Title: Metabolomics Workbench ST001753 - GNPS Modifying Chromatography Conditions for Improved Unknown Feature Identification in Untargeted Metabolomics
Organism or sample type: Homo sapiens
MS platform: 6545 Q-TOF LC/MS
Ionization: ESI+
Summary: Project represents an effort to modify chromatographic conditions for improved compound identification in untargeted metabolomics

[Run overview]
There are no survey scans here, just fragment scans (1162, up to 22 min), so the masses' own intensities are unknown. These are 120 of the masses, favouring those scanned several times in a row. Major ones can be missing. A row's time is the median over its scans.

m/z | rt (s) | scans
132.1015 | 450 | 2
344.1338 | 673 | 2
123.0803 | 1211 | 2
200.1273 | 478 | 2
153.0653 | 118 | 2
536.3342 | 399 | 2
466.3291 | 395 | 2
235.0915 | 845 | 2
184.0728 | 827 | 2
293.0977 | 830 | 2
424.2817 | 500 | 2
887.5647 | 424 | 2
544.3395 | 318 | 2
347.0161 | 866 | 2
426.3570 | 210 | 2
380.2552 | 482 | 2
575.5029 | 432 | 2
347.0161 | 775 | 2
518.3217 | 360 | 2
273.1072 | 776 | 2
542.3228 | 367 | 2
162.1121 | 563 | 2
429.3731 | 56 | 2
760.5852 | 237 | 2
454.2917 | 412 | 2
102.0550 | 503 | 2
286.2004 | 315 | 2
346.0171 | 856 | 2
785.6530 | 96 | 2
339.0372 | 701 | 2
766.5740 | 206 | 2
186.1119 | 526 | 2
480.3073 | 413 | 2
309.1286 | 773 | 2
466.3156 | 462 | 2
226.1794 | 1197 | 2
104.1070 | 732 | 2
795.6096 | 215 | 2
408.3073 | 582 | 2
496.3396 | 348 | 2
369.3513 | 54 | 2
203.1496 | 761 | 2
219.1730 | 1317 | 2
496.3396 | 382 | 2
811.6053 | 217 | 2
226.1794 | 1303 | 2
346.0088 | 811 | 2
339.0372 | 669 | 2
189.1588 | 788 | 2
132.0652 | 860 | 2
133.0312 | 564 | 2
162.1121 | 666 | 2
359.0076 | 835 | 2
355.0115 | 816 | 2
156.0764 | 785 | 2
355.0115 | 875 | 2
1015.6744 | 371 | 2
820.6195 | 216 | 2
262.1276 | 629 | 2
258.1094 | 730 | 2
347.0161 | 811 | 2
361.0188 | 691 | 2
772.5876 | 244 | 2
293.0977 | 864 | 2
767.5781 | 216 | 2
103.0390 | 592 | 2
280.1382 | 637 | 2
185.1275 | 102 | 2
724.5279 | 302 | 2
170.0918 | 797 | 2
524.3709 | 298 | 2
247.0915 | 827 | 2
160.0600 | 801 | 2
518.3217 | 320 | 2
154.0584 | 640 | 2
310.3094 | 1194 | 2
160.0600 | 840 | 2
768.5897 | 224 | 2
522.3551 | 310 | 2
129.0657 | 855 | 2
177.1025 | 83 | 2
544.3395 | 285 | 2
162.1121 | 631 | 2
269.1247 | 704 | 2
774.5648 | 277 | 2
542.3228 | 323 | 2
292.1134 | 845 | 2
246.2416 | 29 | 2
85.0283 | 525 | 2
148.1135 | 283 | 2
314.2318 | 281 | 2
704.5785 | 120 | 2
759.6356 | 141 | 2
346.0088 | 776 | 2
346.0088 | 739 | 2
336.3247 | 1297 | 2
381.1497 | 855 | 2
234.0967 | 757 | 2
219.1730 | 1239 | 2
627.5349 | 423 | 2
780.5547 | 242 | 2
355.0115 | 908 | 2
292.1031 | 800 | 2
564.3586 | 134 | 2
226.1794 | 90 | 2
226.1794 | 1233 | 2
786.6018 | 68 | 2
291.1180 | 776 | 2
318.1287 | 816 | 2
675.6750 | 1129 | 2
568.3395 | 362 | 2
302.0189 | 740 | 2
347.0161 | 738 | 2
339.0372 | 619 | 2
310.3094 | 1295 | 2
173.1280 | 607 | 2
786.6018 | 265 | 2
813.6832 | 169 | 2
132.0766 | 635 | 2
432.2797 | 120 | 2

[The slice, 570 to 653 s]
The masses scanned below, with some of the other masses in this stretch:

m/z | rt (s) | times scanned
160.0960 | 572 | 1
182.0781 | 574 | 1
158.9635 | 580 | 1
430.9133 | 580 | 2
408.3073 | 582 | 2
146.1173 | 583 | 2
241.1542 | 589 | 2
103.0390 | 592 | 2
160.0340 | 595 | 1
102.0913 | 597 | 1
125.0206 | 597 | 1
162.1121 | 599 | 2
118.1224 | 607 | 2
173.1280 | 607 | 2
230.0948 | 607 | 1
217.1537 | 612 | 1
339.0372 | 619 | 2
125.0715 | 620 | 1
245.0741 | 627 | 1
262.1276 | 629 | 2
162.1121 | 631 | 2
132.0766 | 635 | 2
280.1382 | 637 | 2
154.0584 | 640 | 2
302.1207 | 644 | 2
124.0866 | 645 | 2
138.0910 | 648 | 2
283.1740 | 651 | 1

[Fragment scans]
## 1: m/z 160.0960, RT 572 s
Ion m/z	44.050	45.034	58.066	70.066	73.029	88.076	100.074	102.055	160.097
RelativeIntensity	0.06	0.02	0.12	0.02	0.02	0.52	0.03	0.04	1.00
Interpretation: Tentatively Betonicine, C[N+]1(C)CC(O)CC1C(=O)[O-] or a related isomer (C7H13NO3, [M+H]+).
Peaks:
  44.050: C2H6N+
  58.066: C3H8N+
  70.066: C4H8N+ (loss of C3H6O3)
  88.076: C4H10NO+ (loss of C3H4O2)
  102.055: C4H8NO2+ (loss of C3H6O)
  160.097: C7H14NO3+ (precursor)
Ranked candidates for C7H13NO3 [M+H]+:
  Betonicine, C[N+]1(C)CC(O)CC1C(=O)[O-] (0.34)
  none of these (0.66)

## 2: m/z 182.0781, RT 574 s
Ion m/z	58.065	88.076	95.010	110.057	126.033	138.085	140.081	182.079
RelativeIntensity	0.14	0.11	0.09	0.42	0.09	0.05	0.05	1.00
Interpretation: Comes out with scan 1, and together they fit one molecule, C7H13NO3, as [M+H]+ there and [M+Na]+ here. Tentatively Betonicine, C[N+]1(C)CC(O)CC1C(=O)[O-] (C7H13NO3, [M+Na]+). This ion alone may not settle the call.
Peaks:
  58.065: C3H8N+
  88.076: C4H10NO+ (loss of C3H3NaO2)
  95.010: C3H4NaO2+ (loss of C4H9NO)
  110.057: C4H9NNaO+ (loss of C3H4O2)
  182.079: C7H13NNaO3+ (precursor)

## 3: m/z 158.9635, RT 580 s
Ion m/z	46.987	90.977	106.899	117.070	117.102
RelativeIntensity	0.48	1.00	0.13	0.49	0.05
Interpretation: Reads as salt cluster ion.

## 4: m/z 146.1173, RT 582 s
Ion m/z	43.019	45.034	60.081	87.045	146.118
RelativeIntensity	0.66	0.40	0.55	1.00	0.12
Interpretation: Likely formula C7H16NO2 ([M]+, ion C7H16NO2+).
Peaks:
  43.019: C2H3O+
  45.034: C2H5O+
  60.081: C3H10N+ (loss of C4H6O2)
  87.045: C4H7O2+ (loss of C3H9N)
  146.118: C7H16NO2+ (precursor)
Ranked candidates for C7H16NO2 [M]+:
  Deoxycarnitine, C[N+](C)(C)CCCC(=O)O (0.31)
  Acetylcholine, CC(=O)OCC[N+](C)(C)C (0.10)
  none of these (0.59)

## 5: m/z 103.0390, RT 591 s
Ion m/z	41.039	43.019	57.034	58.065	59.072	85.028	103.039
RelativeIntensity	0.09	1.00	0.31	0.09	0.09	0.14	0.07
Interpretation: The ion is C4H7O3+.
Peaks:
  41.039: C3H5+ (loss of CH2O3)
  43.019: C2H3O+ (loss of C2H4O2)
  57.034: C3H5O+ (loss of CH2O2)
  85.028: C4H5O2+ (loss of H2O)
  103.039: C4H7O3+ (precursor)

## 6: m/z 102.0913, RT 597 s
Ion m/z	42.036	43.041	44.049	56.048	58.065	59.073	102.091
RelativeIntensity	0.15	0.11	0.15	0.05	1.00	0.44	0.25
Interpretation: The ion is C5H12NO+. Possibly formed in the source.
Peaks:
  44.049: C2H6N+ (loss of C3H6O)
  58.065: C3H8N+ (loss of C2H4O)
  102.091: C5H12NO+ (precursor)

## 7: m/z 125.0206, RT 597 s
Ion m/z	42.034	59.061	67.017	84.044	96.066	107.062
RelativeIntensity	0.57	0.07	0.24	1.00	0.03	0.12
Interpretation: The ion is C4H6NaO3+. This ion alone may not settle the call. Some main peaks are unassigned, so the spectrum may be mixed.

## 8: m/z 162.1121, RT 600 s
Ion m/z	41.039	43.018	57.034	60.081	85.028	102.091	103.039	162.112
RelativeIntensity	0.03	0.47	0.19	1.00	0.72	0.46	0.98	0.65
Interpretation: The ion is C7H16NO3+. Likely class: Organonitrogen compounds.
Peaks:
  43.018: C2H3O+
  57.034: C3H5O+
  60.081: C3H10N+
  85.028: C4H5O2+
  102.091: C5H12NO+ (loss of C2H4O2)
  103.039: C4H7O3+ (loss of C3H9N)
  162.112: C7H16NO3+ (precursor)

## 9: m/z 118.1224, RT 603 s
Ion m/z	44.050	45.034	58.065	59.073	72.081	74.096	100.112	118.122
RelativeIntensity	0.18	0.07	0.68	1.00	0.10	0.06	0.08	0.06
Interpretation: The ion is C6H16NO+. Likely class: Organonitrogen compounds.
Peaks:
  44.050: C2H6N+ (loss of C4H10O)
  45.034: C2H5O+ (loss of C4H11N)
  58.065: C3H8N+ (loss of C3H8O)
  72.081: C4H10N+ (loss of C2H6O)
  74.096: C4H12N+ (loss of C2H4O)
  100.112: C6H14N+ (loss of H2O)
  118.122: C6H16NO+ (precursor)

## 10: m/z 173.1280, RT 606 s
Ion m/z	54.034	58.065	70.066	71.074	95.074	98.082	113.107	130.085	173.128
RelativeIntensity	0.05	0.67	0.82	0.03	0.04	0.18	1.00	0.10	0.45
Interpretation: Likely formula C8H16N2O2 ([M+H]+, ion C8H17N2O2+).
Peaks:
  54.034: C3H4N+
  58.065: C3H8N+
  70.066: C4H8N+
  113.107: C6H13N2+ (loss of C2H4O2)
  173.128: C8H17N2O2+ (precursor)
Ranked candidates for C8H16N2O2 [M+H]+:
  2-(1,4-dimethylpiperazin-2-yl)acetic acid, CN1CCN(C)C(CC(=O)O)C1 (0.41)
  none of these (0.59)

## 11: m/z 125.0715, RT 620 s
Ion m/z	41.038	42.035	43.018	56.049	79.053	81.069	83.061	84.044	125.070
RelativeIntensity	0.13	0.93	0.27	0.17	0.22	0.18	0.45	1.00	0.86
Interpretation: The ion is C6H9N2O+.
Peaks:
  41.038: C3H5+ (loss of C3H4N2O)
  42.035: C2H4N+ (loss of C4H5NO)
  43.018: C2H3O+ (loss of C4H6N2)
  56.049: C3H6N+ (loss of C3H3NO)
  83.061: C4H7N2+ (loss of C2H2O)
  84.044: C4H6NO+ (loss of C2H3N)
  125.070: C6H9N2O+ (precursor)

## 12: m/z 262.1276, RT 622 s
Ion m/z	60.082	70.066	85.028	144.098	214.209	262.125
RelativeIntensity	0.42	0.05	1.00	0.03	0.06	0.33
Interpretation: Fragments are those of a acylcarnitine. Mass fits CAR 4:1;O2, C11H19NO6, as [M+H]+.
Peaks:
  85.028: C4H5O2+

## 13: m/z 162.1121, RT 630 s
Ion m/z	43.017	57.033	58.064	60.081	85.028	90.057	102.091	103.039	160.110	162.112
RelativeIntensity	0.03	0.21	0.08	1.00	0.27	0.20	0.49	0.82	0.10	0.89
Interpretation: The ion is C7H16NO3+. Likely class: Organonitrogen compounds.
Peaks:
  57.033: C3H5O+
  60.081: C3H10N+
  85.028: C4H5O2+
  102.091: C5H12NO+ (loss of C2H4O2)
  103.039: C4H7O3+ (loss of C3H9N)

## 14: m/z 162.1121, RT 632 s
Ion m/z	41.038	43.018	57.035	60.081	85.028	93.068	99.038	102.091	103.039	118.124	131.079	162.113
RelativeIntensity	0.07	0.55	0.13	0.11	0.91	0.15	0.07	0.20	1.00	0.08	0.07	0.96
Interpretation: The ion is C7H16NO3+. Likely class: Organonitrogen compounds.
Peaks:
  41.038: C3H5+
  43.018: C2H3O+
  60.081: C3H10N+
  85.028: C4H5O2+
  102.091: C5H12NO+ (loss of C2H4O2)
  103.039: C4H7O3+ (loss of C3H9N)
  162.113: C7H16NO3+ (precursor)

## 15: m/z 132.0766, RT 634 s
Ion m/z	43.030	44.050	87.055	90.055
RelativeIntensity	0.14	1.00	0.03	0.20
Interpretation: C4H9N3O2, seen as [M+H]+. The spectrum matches Creatine, CN(CC(=O)O)C(=N)N (MSI level 2).
Peaks:
  44.050: C2H6N+ (loss of C2H4N2O2)
  87.055: C3H7N2O+ (loss of CH3NO)
  90.055: C3H8NO2+ (loss of CH2N2)

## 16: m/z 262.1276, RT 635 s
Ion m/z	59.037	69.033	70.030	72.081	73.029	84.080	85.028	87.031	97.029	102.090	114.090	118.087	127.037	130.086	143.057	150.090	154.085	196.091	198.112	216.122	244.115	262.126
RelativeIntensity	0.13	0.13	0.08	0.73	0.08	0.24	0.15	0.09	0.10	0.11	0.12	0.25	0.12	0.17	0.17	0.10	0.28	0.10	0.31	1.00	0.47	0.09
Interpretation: The ion is C11H20NO6+. Likely class: Carboxylic acids and derivatives.
Peaks:
  69.033: C4H5O+
  72.081: C4H10N+
  73.029: C3H5O2+
  84.080: C5H10N+
  85.028: C4H5O2+
  97.029: C5H5O2+
  118.087: C5H12NO2+
  130.086: C6H12NO2+
  150.090: C9H12NO+
  198.112: C10H16NO3+ (loss of CH2O2 + H2O)
  216.122: C10H18NO4+ (loss of CH2O2)
  262.126: C11H20NO6+ (precursor)

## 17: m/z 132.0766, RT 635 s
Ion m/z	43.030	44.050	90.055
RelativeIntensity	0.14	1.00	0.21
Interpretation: [M+H]+, C4H9N3O2, CN(CC(=O)O)C(=N)N, Creatine [level 2].
Peaks:
  44.050: C2H6N+ (loss of C2H4N2O2)
  90.055: C3H8NO2+ (loss of CH2N2)

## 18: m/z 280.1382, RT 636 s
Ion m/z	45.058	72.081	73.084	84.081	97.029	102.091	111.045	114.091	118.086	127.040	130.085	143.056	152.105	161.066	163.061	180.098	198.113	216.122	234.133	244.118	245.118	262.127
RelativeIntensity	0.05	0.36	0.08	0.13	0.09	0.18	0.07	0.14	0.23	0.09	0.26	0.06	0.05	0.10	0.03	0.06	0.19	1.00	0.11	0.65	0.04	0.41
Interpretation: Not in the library, but it fragments like a known compound (CC(C)(C)C(N)C(=O)OCC(=O)C(O)C(O)C(O)CO) offset by -14.0157 = -CH2. Likely C11H21NO7, observed as [M+H]+. Likely change: one CH2 fewer (demethylated form or lower homolog). The formula is firmer than the structure.
Peaks:
  72.081: C4H10N+
  84.081: C5H10N+
  97.029: C5H5O2+
  102.091: C5H12NO+
  114.091: C6H12NO+
  118.086: C5H12NO2+
  130.085: C6H12NO2+
  198.113: C10H16NO3+
  216.122: C10H18NO4+ (loss of CH2O2 + H2O)
  234.133: C10H20NO5+ (loss of CH2O2)
  244.118: C11H18NO5+ (loss of 2 H2O)
  262.127: C11H20NO6+ (loss of H2O)

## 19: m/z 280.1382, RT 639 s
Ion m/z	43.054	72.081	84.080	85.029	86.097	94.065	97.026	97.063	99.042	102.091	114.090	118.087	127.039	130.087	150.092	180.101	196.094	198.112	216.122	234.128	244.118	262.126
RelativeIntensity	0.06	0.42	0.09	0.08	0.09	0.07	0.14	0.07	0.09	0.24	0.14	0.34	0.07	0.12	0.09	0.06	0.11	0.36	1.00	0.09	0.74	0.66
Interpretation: Likely formula C11H21NO7 ([M+H]+, ion C11H22NO7+). Likely class: Carboxylic acids and derivatives.
Peaks:
  43.054: C3H7+
  72.081: C4H10N+
  85.029: C4H5O2+
  86.097: C5H12N+
  94.065: C6H8N+
  102.091: C5H12NO+
  118.087: C5H12NO2+
  127.039: C6H7O3+
  130.087: C6H12NO2+
  150.092: C9H12NO+
  180.101: C10H14NO2+
  198.112: C10H16NO3+
  216.122: C10H18NO4+ (loss of CH2O2 + H2O)
  244.118: C11H18NO5+ (loss of 2 H2O)
Ranked candidates for C11H21NO7 [M+H]+:
  CC(C)C(NCC(=O)C(O)C(O)C(O)CO)C(=O)O (0.22)
  N-(1-Deoxy-1-fructosyl)valine, CC(C)C(NCC1(O)OC(CO)C(O)C1O)C(=O)O (0.20)
  N-(1-deoxy-fructopyranos-1-yl)-valine betaine, CC(C)C(NCC1(O)OCC(O)C(O)C1O)C(=O)O (0.19)
  CC(C)C(NC(C=O)C(O)C(O)C(O)CO)C(=O)O (0.08)
  none of these (0.31)

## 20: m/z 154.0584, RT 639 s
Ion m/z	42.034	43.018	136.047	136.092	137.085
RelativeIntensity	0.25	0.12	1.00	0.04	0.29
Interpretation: Tentatively Creatine, CN(CC(=O)O)C(=N)N (C4H9N3O2, [M+Na]+). Likely class: Carboxylic acids and derivatives.
Peaks:
  42.034: C2H4N+
  43.018: C2H3O+
  136.047: C4H7N3NaO+ (loss of H2O)
Ranked candidates for C4H9N3O2 [M+Na]+:
  Creatine, CN(CC(=O)O)C(=N)N (0.55)
  none of these (0.45)

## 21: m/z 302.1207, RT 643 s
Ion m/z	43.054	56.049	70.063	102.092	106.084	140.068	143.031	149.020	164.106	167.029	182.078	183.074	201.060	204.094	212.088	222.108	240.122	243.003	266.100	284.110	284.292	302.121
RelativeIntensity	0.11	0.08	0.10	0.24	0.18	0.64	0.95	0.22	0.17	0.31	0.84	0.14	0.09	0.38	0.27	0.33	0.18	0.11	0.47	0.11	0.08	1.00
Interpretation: Likely formula C11H21NO7 ([M+Na]+, ion C11H21NNaO7+).
Peaks:
  43.054: C3H7+
  56.049: C3H6N+
  102.092: C5H12NO+
  140.068: C5H11NNaO2+
  143.031: C4H8NaO4+
  164.106: C10H14NO+
  182.078: C7H13NNaO3+
  222.108: C10H17NNaO3+ (loss of CH4O4)
  240.122: C10H19NNaO4+ (loss of CH2O3)
  284.110: C11H19NNaO6+ (loss of H2O)
  302.121: C11H21NNaO7+ (precursor)
Ranked candidates for C11H21NO7 [M+Na]+:
  CC(C)C(NC(C=O)C(O)C(O)C(O)CO)C(=O)O (0.12)
  N-(1-deoxy-fructopyranos-1-yl)-valine betaine, CC(C)C(NCC1(O)OCC(O)C(O)C1O)C(=O)O (0.05)
  none of these (0.83)

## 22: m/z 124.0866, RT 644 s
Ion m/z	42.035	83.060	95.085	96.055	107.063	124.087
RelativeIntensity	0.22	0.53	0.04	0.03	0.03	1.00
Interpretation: The ion is C6H10N3+. A better scan would help confirm this.
Peaks:
  83.060: C4H7N2+ (loss of C2H3N)
  96.055: C4H6N3+ (loss of C2H4)
  124.087: C6H10N3+ (precursor)

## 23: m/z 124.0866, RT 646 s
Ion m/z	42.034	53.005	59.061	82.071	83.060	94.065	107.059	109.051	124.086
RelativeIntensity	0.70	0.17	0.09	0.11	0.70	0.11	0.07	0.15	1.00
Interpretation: The ion is C6H10N3+.
Peaks:
  42.034: C2H4N+ (loss of C4H6N2)
  59.061: C2H7N2+ (loss of C4H3N)
  83.060: C4H7N2+ (loss of C2H3N)
  107.059: C6H7N2+ (loss of NH3)
  124.086: C6H10N3+ (precursor)

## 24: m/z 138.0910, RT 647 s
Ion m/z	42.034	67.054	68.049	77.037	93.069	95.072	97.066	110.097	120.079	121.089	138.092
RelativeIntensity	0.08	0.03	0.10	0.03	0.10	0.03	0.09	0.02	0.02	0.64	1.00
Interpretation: Likely formula C8H11NO ([M+H]+, ion C8H12NO+).
Peaks:
  42.034: C2H4N+ (loss of C6H8O)
  68.049: C4H6N+ (loss of C4H6O)
  121.089: C8H11N+•
  138.092: C8H12NO+ (precursor)
Ranked candidates:
  CC1=CCC(C=NO)=CC1 as [M+H]+ (0.10)
  1-hydroxy-2,3,6-trimethylpyridin-1-ium, Cc1ccc(C)[n+](O)c1C as [M]+ (0.03)
  none of these (0.87)

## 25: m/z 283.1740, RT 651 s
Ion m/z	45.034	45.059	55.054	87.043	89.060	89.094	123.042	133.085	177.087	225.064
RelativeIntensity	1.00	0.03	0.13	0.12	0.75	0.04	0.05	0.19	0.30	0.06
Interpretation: Hexaethylene glycol, OCCOCCOCCOCCOCCOCCO or a close isomer (C12H26O7, [M+H]+). Likely class: Organooxygen compounds.
Peaks:
  45.034: C2H5O+
  55.054: C4H7+
  89.060: C4H9O2+
  133.085: C6H13O3+
Ranked candidates for C12H26O7 [M+H]+:
  Hexaethylene glycol, OCCOCCOCCOCCOCCOCCO (0.47)
  none of these (0.53)

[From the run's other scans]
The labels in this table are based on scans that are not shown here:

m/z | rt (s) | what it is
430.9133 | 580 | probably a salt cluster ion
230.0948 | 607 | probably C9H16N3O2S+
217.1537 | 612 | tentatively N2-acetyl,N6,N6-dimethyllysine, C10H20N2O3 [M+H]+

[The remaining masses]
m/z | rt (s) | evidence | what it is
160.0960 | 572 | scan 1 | tentatively Betonicine or an isomer, C7H13NO3 [M+H]+
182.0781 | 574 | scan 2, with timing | probably [M+Na]+ of the molecule that gives 160.0960 (tentatively Betonicine or an isomer)
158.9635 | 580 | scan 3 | probably a salt cluster ion
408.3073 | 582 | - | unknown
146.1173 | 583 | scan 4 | probably C7H16NO2 [M]+
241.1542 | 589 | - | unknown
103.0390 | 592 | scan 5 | C4H7O3+
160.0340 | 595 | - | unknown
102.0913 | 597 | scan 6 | C5H12NO+
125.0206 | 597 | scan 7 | probably C4H6NaO3+ (the spectrum may be mixed)
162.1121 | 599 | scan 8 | C7H16NO3+
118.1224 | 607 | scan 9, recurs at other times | C6H16NO+ (perhaps background, or a peak's tail)
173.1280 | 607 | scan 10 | probably C8H16N2O2 [M+H]+
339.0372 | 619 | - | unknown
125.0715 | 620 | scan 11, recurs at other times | C6H9N2O+ (perhaps background, or a peak's tail)
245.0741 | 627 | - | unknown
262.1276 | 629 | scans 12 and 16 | CAR 4:1;O2, C11H19NO6 [M+H]+
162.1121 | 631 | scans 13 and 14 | C7H16NO3+
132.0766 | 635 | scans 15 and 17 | putatively Creatine, C4H9N3O2 [M+H]+
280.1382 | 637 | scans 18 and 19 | probably C11H21NO7 [M+H]+
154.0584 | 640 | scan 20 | tentatively Creatine, C4H9N3O2 [M+Na]+
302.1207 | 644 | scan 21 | probably C11H21NO7 [M+Na]+
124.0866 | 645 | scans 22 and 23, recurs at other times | probably C6H10N3+ (perhaps background, or a peak's tail)
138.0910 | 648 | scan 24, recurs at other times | probably C8H11NO [M+H]+ (perhaps background, or a peak's tail)
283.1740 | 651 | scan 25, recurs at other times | Hexaethylene glycol or an isomer, C12H26O7 [M+H]+, usually a lab contaminant (perhaps background, or a peak's tail)

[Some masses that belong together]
- At 572 s, 2 masses probably come from one molecule, tentatively Betonicine or an isomer (C7H13NO3): 160.0960 [M+H]+ and 182.0781 [M+Na]+.